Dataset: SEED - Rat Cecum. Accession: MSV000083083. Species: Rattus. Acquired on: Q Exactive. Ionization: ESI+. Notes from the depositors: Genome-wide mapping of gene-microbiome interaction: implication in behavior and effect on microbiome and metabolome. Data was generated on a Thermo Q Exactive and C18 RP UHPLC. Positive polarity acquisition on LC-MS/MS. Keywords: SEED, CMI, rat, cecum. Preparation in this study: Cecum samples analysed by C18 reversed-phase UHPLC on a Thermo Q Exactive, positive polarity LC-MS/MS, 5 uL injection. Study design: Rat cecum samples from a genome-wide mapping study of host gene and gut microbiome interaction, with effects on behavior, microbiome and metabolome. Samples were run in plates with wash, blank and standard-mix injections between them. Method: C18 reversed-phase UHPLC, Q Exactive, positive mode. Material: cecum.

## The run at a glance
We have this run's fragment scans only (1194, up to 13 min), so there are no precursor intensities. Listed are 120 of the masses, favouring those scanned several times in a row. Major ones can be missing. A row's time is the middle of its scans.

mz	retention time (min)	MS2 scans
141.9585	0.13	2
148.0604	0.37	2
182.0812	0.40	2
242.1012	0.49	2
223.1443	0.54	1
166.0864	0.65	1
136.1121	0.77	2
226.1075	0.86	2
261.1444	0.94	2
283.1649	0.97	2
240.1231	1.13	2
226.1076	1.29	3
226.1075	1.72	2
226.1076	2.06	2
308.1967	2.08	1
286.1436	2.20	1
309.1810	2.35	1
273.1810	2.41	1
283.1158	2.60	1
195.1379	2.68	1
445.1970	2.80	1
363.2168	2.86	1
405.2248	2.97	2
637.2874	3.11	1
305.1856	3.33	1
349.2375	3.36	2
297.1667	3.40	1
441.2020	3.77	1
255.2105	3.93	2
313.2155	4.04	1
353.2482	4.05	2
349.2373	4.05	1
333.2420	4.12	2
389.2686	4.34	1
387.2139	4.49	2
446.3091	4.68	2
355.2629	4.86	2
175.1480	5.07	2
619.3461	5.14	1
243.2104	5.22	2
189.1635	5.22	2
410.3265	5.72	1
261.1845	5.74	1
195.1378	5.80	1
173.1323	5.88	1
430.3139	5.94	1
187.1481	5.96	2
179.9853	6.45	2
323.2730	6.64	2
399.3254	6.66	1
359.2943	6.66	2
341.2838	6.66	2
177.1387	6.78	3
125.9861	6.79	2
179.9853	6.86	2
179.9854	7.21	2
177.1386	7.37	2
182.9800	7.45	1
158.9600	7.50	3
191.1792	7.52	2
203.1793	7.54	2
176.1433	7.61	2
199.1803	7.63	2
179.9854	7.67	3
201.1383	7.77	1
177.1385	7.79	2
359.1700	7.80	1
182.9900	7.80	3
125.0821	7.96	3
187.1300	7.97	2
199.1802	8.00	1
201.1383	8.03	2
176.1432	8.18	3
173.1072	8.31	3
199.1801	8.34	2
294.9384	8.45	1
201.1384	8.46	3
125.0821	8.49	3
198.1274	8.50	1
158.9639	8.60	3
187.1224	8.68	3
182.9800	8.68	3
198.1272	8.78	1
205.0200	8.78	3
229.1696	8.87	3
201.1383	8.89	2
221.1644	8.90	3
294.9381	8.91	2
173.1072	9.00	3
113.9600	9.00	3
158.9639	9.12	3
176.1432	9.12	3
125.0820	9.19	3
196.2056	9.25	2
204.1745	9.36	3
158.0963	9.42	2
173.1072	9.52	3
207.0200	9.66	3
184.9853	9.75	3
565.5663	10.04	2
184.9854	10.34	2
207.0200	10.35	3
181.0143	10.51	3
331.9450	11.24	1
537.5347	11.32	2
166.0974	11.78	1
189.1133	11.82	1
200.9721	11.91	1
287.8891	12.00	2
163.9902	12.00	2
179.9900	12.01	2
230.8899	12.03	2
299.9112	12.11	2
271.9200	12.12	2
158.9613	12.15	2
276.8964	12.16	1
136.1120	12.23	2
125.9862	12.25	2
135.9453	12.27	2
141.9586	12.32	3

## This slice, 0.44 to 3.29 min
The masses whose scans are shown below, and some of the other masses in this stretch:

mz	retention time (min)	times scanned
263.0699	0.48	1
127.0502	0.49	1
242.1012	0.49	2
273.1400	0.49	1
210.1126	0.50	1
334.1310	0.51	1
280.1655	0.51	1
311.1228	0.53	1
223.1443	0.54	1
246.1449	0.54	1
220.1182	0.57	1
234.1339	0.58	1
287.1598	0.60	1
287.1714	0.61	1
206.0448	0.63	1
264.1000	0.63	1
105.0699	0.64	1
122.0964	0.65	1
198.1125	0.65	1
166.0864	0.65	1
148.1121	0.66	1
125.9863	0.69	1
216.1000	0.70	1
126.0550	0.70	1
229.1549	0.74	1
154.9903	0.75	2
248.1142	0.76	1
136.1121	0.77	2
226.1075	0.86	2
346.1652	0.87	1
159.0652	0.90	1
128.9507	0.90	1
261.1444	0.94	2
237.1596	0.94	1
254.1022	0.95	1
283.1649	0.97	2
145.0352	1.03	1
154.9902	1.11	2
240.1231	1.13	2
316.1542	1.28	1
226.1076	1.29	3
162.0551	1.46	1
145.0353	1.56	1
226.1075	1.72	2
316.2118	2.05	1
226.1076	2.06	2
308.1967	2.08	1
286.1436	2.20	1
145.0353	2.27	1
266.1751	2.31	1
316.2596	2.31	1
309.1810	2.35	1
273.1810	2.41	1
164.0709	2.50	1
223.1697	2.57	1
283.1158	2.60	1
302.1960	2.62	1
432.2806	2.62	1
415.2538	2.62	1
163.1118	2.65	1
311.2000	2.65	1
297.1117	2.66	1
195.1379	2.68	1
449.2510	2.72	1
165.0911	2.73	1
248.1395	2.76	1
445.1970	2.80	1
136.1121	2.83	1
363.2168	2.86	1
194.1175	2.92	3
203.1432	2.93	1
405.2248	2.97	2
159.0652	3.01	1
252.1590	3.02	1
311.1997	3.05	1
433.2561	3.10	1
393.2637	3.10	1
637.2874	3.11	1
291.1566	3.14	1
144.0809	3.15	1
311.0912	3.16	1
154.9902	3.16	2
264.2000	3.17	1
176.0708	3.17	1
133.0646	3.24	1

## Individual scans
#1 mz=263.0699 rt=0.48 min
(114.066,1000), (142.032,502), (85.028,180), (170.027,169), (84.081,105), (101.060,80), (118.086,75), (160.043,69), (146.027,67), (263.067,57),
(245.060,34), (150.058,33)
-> Fragments with one fitting formula: 118.086 C5H12NO2+, 101.060 C5H9O2+, 85.028 C4H5O2+, 84.081 C5H10N+.

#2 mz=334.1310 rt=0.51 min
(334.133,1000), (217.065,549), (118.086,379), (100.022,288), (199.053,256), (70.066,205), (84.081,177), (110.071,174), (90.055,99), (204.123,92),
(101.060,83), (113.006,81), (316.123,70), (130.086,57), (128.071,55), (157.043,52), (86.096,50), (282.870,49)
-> Fragments with one fitting formula: 118.086 C5H12NO2+, 110.071 C5H8N3+, 90.055 C3H8NO2+, 84.081 C5H10N+, 70.066 C4H8N+. Commonly read as 110.071 (histidine immonium), 84.081 (lysine or pipecolate immonium), 70.066 (proline immonium), though other structures fit.

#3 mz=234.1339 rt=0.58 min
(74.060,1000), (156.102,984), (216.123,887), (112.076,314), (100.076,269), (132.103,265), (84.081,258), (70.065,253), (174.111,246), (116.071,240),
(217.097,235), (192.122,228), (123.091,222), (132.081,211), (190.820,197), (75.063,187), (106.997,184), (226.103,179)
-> Precursor loses H2O to 216.123. Fragments with one fitting formula: 156.102 C8H14NO2+, 112.076 C6H10NO+, 100.076 C5H10NO+, 84.081 C5H10N+, 74.060 C3H8NO+. Commonly read as 84.081 (lysine or pipecolate immonium), though other structures fit. Formula candidates: C10H20NO5+ 0.90. If right, neutral C10H19NO5, [M+H]+.

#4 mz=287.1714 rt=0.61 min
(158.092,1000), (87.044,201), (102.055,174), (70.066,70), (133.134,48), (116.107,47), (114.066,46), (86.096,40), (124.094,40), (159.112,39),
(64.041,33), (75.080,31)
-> Best ion formula, uncertain: C12H23N4O4+. Another ion of the same compound would help confirm this.

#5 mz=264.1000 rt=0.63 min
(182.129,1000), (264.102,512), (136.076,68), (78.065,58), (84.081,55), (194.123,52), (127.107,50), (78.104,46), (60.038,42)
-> Fragments with one fitting formula: 136.076 C8H10NO+, 84.081 C5H10N+.

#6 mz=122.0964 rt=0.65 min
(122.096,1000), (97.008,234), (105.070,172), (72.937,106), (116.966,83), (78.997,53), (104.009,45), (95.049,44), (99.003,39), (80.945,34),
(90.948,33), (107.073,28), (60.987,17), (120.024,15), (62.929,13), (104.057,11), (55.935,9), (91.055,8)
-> Precursor loses NH3 to 105.070. The ion is C8H12N+.

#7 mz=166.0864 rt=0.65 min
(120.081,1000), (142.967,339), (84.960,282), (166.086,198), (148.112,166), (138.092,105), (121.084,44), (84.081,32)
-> Precursor loses CO to 138.092, CH2O2 to 120.081. Likely Phenylalanine, NC(Cc1ccccc1)C(=O)O (C9H11NO2, [M+H]+).
Candidates for C9H11NO2 [M+H]+, with the chance of each:
- Phenylalanine, NC(Cc1ccccc1)C(=O)O, p=0.78
- something else, p=0.22

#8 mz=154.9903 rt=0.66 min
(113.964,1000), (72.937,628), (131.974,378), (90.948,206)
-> Reads as inorganic or metal-containing ion.

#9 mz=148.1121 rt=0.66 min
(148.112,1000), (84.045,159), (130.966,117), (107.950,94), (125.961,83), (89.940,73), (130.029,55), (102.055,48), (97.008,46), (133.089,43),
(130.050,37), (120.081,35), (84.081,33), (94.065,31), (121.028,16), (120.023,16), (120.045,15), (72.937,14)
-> Precursor loses C2H4 to 120.081. Best ion formula, uncertain: C10H14N+. Another ion of the same compound would help confirm this.

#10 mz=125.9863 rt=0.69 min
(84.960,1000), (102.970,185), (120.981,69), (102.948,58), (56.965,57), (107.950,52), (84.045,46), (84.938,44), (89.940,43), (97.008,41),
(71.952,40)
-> Reads as calcium adduct ion (CaC3H4NO2+).

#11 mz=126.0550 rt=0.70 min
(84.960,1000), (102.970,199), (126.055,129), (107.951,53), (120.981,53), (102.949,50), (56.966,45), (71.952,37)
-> The ion is C6H8NO2+. A better scan would help confirm this. Some main peaks are unassigned, so the spectrum may be mixed.

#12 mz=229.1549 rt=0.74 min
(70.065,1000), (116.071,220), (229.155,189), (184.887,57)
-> Best ion formula, uncertain: C11H21N2O3+.

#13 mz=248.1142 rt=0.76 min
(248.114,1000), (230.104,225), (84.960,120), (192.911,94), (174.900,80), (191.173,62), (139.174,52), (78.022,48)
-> Precursor loses H2O to 230.104. Best ion formula, uncertain: C11H14N5O2+. A better scan would help confirm this.

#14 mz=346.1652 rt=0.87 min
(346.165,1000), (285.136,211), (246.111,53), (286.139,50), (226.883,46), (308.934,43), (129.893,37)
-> Best ion formula, uncertain: C19H24NO5+. A better scan would help confirm this.

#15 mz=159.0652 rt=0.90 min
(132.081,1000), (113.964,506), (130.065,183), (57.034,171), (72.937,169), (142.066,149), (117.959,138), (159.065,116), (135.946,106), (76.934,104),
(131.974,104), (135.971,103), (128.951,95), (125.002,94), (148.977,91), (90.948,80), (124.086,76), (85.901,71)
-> Best ion formula, uncertain: C7H11O4+. This spectrum alone may not be enough to confirm it.

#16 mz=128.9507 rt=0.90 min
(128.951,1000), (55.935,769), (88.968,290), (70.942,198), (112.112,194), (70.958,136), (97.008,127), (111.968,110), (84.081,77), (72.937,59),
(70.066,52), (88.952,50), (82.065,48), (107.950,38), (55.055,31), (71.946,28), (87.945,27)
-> Reads as inorganic or metal-containing ion.

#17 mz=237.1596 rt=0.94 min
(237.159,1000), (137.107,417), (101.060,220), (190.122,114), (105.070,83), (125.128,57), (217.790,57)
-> Best ion formula, uncertain: C13H21N2O2+.

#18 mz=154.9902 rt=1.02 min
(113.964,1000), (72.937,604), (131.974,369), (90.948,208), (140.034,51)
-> Reads as inorganic or metal-containing ion.

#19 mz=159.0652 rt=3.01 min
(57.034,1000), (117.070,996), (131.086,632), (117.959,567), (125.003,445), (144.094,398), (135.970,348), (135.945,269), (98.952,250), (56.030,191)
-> Best ion formula, uncertain: C7H11O4+. A better scan would help confirm this.

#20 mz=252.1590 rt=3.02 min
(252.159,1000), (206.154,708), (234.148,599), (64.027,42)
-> Precursor loses H2O to 234.148, CH2O2 to 206.154. Likely formula C14H21NO3 ([M+H]+, ion C14H22NO3+).
Candidates for C14H21NO3 [M+H]+, with the chance of each:
- CCN1C(=O)C2C3CC4C(OC1(C(C)C)C42)C3O, p=0.07
- O=C(O)C1CCC1C(=O)N1CC2CCCCC2C1, p=0.06
- CCCCN1CCC2C=CCC(C(=O)O)C2C1=O, p=0.04
- something else, p=0.83

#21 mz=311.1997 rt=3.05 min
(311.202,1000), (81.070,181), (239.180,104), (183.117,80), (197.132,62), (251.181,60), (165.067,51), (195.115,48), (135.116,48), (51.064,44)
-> Best ion formula, uncertain: C21H27O2+.
Candidates, with the chance of each:
- CC(=O)OC1CCCCC1c1c(C(C)C)ccc2ccccc12 as [M+H]+, p=0.17
- [(1S,2S)-2-(2-propylnaphthalen-1-yl)cyclohexyl] acetate, CCCc1ccc2ccccc2c1C1CCCCC1OC(C)=O as [M+H]+, p=0.08
- Methyl 7,15-dihydroxydehydroabietate, COC(=O)C1(C)CCCC2(C)c3ccc(C(C)(C)O)cc3C(O)CC12 as [M+H-2H2O]+, p=0.05
- something else, p=0.70

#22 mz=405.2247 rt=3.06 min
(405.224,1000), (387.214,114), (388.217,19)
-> Precursor loses H2O to 387.214. Likely formula C21H34O6 ([M+Na]+, ion C21H34NaO6+).
Candidates for C21H34O6 [M+Na]+, with the chance of each:
- Sarcostin, CC(O)C1(O)CCC2(O)C3(O)CC=C4CC(O)CCC4(C)C3CC(O)C12C, p=0.16
- CC(O)C1(O)CCC2(O)C3CC=C4CC(O)CCC4(C)C3C(O)C2(O)C1C, p=0.03
- something else, p=0.81

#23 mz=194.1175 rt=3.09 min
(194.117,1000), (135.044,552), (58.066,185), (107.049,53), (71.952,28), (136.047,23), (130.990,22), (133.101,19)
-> Precursor loses C3H9N to 135.044. Tentatively (4-carboxyphenyl)methyl-trimethylazanium, C[N+](C)(C)Cc1ccc(C(=O)O)cc1 (C11H16NO2, [M]+).
Candidates for C11H16NO2 [M]+, with the chance of each:
- (4-carboxyphenyl)methyl-trimethylazanium, C[N+](C)(C)Cc1ccc(C(=O)O)cc1, p=0.58
- (3-carboxyphenyl)methyl-trimethylazanium, C[N+](C)(C)Cc1cccc(C(=O)O)c1, p=0.06
- something else, p=0.36

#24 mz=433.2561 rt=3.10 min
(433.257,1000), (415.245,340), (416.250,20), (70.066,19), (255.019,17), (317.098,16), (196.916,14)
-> Precursor loses H2O to 415.245. Tentatively ornoprostil, CCCCC(C)CC(O)C=CC1C(O)CC(=O)C1CC(=O)CCCCC(=O)OC (C23H38O6, [M+Na]+).
Candidates for C23H38O6 [M+Na]+, with the chance of each:
- ornoprostil, CCCCC(C)CC(O)C=CC1C(O)CC(=O)C1CC(=O)CCCCC(=O)OC, p=0.53
- something else, p=0.47

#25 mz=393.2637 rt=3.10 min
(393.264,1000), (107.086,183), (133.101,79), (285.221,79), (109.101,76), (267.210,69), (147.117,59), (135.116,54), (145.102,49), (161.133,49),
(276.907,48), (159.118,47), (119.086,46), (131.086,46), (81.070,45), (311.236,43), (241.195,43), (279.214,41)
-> Best ion formula, uncertain: C23H37O5+.
Candidates for C23H36O5 [M+H]+, with the chance of each:
- C=C1CCC2C(C)(C(=O)OC)CCCC2(C)C1CCC(=O)C=CC(OC)OC, p=0.13
- CC(=O)OC1CCC2(C)C(C1)CC(O)C1C2CCC2(C)C1CCC21OCCO1, p=0.06
- CC12CCC(O)CC1CC1(OCCO1)C1C2CCC2(C)C1CCC21OCCO1, p=0.05
- something else, p=0.76

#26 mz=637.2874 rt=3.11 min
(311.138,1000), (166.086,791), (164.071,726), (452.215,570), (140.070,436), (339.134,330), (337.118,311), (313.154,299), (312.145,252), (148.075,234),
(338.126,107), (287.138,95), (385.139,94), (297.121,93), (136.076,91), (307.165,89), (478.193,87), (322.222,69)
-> Best ion formula, uncertain: C33H41N4O9+. A better scan would help confirm this.

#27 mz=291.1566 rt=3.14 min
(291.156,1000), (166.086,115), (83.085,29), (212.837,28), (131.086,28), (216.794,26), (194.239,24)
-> Best ion formula, uncertain: C15H24NaO4+. A better scan would help confirm this.

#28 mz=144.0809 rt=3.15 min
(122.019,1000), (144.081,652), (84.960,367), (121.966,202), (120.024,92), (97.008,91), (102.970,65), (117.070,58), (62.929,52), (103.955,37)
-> Best ion formula, uncertain: C10H10N+. Another ion of the same compound would help confirm this. Some main peaks are unassigned, so the spectrum may be mixed.

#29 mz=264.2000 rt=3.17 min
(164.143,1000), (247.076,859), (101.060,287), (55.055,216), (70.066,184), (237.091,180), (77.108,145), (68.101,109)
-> Fragments with one fitting formula: 55.055 C4H7+.

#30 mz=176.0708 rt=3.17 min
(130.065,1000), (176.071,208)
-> Precursor loses CH2O2 to 130.065. Likely Indole-3-acetic acid, O=C(O)Cc1c[nH]c2ccccc12 (C10H9NO2, [M+H]+).
Candidates for C10H9NO2 [M+H]+, with the chance of each:
- Indole-3-acetic acid, O=C(O)Cc1c[nH]c2ccccc12, p=0.76
- something else, p=0.24

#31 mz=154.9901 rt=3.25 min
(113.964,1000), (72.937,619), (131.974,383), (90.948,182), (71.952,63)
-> Reads as inorganic or metal-containing ion.

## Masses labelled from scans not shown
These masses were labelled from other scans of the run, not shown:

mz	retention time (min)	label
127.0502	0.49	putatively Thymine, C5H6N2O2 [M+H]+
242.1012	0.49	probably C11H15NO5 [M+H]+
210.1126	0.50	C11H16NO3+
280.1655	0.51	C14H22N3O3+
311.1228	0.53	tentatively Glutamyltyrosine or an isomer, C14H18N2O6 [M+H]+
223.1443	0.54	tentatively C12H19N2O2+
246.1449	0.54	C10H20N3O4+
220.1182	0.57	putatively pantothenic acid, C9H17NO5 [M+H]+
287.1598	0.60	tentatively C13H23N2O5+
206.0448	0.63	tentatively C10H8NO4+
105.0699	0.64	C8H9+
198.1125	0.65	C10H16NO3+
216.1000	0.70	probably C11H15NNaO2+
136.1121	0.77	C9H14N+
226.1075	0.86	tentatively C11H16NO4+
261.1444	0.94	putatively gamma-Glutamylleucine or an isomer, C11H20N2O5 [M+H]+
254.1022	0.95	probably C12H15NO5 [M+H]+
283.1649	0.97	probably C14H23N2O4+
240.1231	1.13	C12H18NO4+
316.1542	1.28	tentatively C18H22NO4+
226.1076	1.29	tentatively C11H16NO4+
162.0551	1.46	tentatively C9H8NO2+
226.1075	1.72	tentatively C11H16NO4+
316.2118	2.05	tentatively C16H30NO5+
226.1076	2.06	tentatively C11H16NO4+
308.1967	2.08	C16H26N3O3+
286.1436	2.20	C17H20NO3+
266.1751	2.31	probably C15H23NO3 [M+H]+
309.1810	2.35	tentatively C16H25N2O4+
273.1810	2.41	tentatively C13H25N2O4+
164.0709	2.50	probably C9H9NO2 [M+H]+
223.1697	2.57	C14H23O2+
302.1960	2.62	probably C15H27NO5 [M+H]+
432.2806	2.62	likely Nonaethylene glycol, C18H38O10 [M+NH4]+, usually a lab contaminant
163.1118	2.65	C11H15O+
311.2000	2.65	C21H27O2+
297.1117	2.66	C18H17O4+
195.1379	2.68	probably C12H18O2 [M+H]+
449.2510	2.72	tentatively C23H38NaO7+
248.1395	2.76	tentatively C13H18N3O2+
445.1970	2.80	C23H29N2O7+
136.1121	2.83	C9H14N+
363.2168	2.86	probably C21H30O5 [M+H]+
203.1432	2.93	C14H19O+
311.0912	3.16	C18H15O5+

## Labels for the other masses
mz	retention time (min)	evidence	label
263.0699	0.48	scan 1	unlabelled
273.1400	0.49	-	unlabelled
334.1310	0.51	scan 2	unlabelled
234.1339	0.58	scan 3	unlabelled
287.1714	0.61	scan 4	tentatively C12H23N4O4+
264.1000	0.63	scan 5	unlabelled
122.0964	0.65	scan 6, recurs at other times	probably C8H12N+ (perhaps background, or a peak's tail)
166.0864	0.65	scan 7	likely Phenylalanine, C9H11NO2 [M+H]+
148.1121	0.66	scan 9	tentatively C10H14N+
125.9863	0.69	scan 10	probably a calcium adduct ion
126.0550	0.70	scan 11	probably C6H8NO2+ (the spectrum may be mixed)
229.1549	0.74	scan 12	tentatively C11H21N2O3+
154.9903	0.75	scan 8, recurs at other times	probably an inorganic or metal-containing ion (perhaps background, or a peak's tail)
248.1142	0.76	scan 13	tentatively C11H14N5O2+
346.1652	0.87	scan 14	tentatively C19H24NO5+
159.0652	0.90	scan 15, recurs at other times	tentatively C7H11O4+ (perhaps background, or a peak's tail)
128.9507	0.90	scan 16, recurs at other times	probably an inorganic or metal-containing ion (perhaps background, or a peak's tail)
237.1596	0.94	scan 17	tentatively C13H21N2O2+
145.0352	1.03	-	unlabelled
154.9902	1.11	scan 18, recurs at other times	probably an inorganic or metal-containing ion (perhaps background, or a peak's tail)
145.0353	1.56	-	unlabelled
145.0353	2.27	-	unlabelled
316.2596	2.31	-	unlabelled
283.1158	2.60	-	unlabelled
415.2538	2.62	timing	probably [M+H]+ of the molecule that gives 432.2806 (likely Nonaethylene glycol), usually a lab contaminant
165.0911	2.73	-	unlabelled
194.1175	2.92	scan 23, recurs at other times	tentatively (4-carboxyphenyl)methyl-trimethylazanium, C11H16NO2 [M]+, usually a lab contaminant (perhaps background, or a peak's tail)
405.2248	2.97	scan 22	probably C21H34O6 [M+Na]+
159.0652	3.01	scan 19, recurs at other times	tentatively C7H11O4+ (perhaps background, or a peak's tail)
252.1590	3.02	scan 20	probably C14H21NO3 [M+H]+
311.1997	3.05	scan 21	tentatively C21H27O2+
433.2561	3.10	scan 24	tentatively ornoprostil, C23H38O6 [M+Na]+
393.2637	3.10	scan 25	tentatively C23H37O5+
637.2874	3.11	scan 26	tentatively C33H41N4O9+
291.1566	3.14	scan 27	tentatively C15H24NaO4+
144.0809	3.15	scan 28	tentatively C10H10N+ (the spectrum may be mixed)
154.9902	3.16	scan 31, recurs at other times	probably an inorganic or metal-containing ion (perhaps background, or a peak's tail)
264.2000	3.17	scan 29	unlabelled
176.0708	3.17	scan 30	likely Indole-3-acetic acid, C10H9NO2 [M+H]+
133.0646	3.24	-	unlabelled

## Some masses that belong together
- At 2.62 min, 2 masses probably come from one molecule, likely Nonaethylene glycol (C18H38O10), usually a lab contaminant: 432.2806 [M+NH4]+ and 415.2538 [M+H]+.